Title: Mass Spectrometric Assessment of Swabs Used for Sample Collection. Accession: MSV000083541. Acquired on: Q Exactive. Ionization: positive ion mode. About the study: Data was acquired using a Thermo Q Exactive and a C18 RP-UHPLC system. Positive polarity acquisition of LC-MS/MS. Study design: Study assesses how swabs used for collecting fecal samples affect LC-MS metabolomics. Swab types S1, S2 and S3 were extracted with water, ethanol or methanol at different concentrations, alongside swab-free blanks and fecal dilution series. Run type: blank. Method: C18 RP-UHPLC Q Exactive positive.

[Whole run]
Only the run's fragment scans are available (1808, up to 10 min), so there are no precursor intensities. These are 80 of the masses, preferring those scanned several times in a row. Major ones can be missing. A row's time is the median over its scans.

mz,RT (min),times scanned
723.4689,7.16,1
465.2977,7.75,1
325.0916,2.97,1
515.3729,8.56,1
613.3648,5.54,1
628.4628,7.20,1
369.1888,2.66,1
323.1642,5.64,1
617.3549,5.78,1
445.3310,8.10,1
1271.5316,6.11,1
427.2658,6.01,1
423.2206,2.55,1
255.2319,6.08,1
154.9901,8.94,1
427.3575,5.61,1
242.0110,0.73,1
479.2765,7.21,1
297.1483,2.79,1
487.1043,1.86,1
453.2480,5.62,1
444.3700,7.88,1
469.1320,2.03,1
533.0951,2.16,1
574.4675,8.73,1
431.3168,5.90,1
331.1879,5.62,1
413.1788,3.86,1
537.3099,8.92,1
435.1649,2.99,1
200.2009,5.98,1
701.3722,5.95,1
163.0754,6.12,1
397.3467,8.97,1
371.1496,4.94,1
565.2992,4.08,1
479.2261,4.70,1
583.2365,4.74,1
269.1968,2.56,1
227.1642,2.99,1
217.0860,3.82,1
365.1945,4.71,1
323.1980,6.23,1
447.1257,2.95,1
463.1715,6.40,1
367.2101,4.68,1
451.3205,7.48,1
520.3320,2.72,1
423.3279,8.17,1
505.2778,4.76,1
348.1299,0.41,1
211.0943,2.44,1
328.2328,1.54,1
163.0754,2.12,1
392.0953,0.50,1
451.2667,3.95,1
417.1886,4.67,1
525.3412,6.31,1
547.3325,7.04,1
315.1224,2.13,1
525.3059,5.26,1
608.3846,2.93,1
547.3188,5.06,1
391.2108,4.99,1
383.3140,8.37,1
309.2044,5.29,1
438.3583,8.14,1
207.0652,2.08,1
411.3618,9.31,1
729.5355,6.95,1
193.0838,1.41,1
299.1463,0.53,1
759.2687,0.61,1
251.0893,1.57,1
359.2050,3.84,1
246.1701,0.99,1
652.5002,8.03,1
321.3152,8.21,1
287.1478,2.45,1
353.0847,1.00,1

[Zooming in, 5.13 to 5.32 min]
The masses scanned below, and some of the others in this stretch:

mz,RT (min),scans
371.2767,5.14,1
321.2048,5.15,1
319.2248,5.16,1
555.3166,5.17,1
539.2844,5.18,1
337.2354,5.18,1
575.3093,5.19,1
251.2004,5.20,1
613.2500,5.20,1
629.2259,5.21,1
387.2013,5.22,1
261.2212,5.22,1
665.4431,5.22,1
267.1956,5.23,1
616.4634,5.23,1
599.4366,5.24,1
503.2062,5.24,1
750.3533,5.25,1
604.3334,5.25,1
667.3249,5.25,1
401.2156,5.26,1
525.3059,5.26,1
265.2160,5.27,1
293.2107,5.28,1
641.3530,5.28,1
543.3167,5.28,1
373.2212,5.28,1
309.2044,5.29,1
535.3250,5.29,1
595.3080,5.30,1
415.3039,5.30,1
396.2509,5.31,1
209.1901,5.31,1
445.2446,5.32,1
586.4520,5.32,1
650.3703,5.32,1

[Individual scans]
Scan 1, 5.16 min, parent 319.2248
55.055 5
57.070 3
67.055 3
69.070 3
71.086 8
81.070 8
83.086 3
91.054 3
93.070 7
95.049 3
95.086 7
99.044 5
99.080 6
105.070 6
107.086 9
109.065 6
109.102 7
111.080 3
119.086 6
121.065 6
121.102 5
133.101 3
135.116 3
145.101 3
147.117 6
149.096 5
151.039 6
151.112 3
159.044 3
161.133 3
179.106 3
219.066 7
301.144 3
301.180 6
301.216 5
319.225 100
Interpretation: The ion is C18H32NaO3+. Another ion of the same compound would help confirm this. Confidence 0.92.

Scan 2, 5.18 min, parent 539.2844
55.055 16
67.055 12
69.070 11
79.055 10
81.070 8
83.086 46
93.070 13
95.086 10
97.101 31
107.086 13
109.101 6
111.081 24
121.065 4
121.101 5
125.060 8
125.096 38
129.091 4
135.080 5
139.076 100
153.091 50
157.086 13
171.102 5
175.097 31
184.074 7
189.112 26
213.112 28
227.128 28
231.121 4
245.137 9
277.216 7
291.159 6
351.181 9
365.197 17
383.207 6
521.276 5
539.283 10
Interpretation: The ion is C28H43O10+. Confidence 0.93.

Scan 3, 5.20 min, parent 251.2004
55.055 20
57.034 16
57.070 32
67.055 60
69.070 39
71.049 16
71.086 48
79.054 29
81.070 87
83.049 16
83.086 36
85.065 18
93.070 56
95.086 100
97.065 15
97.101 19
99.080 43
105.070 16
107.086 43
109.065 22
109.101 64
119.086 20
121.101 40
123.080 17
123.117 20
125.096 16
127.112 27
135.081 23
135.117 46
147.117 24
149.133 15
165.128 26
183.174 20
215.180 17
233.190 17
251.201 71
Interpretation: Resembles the [M+H-H2O]+ spectrum of FA 18:2;O (m/z 279.2319); the precursor differs by -C2H4. 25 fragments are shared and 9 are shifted. That gives C16H27O2+. The formula is firmer than the structure.

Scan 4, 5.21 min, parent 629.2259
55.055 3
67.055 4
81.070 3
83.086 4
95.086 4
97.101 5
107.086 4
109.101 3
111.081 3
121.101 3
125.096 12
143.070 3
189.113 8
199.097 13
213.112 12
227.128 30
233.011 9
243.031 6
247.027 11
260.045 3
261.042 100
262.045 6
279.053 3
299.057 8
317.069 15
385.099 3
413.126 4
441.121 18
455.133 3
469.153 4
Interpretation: Fragments with one fitting formula: 97.101 C7H13+. Formula candidates: C36H34N2NaO7+, score 0.08. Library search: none.

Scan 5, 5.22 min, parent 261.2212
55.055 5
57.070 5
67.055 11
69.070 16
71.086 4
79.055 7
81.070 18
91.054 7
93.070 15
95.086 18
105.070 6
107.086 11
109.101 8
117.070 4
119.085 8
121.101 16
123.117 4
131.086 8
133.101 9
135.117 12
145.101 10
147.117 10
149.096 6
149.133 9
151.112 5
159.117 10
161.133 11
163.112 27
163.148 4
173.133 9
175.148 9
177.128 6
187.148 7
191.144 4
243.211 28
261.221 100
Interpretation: The ion is C18H29O+. Confidence 1.00.

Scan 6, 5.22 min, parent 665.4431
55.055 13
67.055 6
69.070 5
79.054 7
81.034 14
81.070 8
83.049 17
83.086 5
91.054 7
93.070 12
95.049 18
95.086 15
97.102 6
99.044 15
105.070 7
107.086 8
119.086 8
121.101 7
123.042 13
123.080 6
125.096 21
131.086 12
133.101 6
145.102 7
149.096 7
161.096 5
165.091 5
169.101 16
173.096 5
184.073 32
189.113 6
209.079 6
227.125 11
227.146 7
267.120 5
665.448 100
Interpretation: Fragments with one fitting formula: 169.101 C13H13+, 99.044 C5H7O2+, 95.086 C7H11+, 95.049 C6H7O+, 83.049 C5H7O+. No confident formula. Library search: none.

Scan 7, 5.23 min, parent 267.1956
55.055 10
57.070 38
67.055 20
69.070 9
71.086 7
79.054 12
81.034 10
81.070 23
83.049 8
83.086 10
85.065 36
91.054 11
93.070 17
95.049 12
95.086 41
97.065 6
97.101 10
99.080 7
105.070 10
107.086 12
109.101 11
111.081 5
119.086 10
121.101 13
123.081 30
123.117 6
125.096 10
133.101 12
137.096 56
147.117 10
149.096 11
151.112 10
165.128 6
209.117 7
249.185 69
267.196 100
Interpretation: Peaks explained: 249.185 C16H25O2+, 137.096 C9H13O+, 95.086 C7H11+, 57.070 C4H9+. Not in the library, but it fragments like FA 18:3;O offset by -28.0313 = -C2H4. (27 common, 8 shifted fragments) That gives C16H26O3 ([M+H]+). Most simply C2H4 fewer (chain two carbons shorter), position undetermined. Treat the relationship as a lead only.

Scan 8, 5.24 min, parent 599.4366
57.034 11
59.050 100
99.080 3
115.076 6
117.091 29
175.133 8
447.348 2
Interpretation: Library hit: PPG (10); C30H62O11; [M+H]+; CC(O)COC(C)COC(C)COC(C)COC(C)COC(C)COC(C)COC(C)COC(C)COC(C)CO. A positional isomer or stereoisomer could give the same spectrum. (Organic oxygen compounds / Organooxygen compounds)

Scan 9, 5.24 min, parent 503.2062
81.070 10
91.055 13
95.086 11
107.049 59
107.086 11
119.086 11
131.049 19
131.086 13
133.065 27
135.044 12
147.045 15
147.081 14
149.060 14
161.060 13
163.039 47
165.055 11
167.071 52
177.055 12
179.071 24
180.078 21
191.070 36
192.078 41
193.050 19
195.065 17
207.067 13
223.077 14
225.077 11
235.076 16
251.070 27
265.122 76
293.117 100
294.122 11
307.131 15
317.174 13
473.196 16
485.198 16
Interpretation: Assigned ions: 293.117 C19H17O3+, 265.122 C18H17O2+, 107.049 C7H7O+. The ion is C30H31O7+. Confidence 0.95.

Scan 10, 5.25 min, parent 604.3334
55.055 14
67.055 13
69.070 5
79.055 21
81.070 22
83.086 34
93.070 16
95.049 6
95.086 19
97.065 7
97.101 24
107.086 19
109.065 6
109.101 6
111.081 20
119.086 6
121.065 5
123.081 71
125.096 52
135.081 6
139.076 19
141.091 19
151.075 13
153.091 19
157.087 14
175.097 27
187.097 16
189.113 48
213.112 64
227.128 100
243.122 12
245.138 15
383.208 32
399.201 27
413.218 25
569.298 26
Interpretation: Neutral losses: H2O + NH3 to 569.298. Formula candidates: C29H50NO12+, score 0.59. If C29H50NO12+: peaks explained: 227.128 C12H19O4+, 213.112 C11H17O4+, 123.081 C8H11O+. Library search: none.

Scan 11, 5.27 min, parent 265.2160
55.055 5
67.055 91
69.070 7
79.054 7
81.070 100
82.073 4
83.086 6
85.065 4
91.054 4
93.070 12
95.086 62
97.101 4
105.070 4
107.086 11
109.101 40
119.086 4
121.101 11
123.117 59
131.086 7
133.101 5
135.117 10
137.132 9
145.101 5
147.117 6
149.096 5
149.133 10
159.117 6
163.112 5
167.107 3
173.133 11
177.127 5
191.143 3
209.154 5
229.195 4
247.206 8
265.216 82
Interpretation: The ion is C17H29O2+. Confidence 1.00.

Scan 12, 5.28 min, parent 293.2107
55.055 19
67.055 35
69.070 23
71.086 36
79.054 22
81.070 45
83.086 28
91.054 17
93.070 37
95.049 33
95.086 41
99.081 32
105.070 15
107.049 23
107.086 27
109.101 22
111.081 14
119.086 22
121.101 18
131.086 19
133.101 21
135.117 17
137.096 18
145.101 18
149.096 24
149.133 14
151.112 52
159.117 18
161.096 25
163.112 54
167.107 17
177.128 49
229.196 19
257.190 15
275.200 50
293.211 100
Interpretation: Assigned ions: 275.200 C18H27O2+, 163.112 C11H15O+, 151.112 C10H15O+. The ion is C18H29O3+. Confidence 1.00.

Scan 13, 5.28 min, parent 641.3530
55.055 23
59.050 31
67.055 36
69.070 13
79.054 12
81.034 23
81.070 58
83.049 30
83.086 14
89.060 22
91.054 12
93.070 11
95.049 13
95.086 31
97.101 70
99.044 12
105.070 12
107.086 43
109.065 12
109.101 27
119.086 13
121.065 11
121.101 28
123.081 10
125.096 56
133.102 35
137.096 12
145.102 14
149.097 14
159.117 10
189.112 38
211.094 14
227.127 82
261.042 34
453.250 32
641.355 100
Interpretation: Best ion formula, uncertain: C33H53O12+. This scan alone may not settle the call. Confidence 0.70.

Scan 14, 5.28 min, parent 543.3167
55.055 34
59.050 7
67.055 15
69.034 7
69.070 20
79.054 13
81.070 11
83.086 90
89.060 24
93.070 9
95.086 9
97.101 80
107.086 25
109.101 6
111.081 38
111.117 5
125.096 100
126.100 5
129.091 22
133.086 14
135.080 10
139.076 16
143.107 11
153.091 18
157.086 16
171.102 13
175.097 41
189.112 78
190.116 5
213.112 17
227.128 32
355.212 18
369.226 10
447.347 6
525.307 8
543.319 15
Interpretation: The ion is C28H47O10+. Another ion of the same compound would help confirm this. Confidence 0.92.

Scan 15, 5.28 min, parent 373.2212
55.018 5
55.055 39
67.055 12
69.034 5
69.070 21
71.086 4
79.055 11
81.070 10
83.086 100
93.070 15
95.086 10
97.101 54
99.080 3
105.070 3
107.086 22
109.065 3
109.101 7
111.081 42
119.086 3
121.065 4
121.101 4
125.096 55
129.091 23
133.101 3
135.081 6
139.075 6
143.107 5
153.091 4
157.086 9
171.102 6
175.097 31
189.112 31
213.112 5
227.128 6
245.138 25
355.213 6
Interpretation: Peaks explained: 189.112 C9H17O4+, 175.097 C8H15O4+, 111.081 C7H11O+, 97.101 C7H13+, 83.086 C6H11+, 55.055 C4H7+. Best ion formula, uncertain: C19H33O7+. Confidence 0.88.

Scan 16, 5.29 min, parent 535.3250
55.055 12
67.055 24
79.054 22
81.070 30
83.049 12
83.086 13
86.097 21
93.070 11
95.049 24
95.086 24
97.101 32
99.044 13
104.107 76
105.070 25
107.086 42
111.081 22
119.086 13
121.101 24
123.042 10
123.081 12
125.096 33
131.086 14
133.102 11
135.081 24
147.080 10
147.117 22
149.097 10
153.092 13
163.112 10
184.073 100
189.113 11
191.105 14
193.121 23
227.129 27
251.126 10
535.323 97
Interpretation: Fragments with one fitting formula: 107.086 C8H11+, 105.070 C8H9+, 104.107 C5H14NO+, 97.101 C7H13+, 81.070 C6H9+. Often a marker: 104.107 (choline); isomers are possible. No confident formula. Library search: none.

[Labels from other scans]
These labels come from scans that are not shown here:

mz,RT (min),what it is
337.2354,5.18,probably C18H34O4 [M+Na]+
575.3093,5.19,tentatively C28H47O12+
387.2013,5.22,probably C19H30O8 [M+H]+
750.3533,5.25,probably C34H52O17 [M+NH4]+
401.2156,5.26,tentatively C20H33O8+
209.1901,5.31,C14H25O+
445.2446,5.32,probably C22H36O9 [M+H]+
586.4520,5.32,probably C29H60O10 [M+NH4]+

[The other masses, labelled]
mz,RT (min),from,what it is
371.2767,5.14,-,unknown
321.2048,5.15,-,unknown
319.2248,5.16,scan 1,probably C18H32NaO3+
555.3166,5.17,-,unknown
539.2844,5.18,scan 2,C28H43O10+
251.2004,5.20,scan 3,C16H27O2+
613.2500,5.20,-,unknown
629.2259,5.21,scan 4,unknown
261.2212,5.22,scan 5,C18H29O+
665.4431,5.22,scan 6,unknown
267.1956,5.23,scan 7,probably C16H26O3 [M+H]+
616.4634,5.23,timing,"probably [M+NH4]+ of the molecule that gives 599.4366 (putatively PPG (10)), usually a lab contaminant"
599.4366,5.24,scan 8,"putatively PPG (10), C30H62O11 [M+H]+, usually a lab contaminant"
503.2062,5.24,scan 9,C30H31O7+
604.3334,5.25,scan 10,unknown
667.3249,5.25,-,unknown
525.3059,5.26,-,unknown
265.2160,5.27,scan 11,C17H29O2+
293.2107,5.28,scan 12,C18H29O3+
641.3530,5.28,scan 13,tentatively C33H53O12+
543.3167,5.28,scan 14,probably C28H47O10+
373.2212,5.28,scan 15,tentatively C19H33O7+
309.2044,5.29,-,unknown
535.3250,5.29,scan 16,unknown
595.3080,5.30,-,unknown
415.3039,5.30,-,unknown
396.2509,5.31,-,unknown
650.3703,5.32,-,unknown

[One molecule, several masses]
- At 5.24 min, 2 masses probably come from one molecule, putatively PPG (10) (C30H62O11), usually a lab contaminant: 599.4366 [M+H]+ and 616.4634 [M+NH4]+.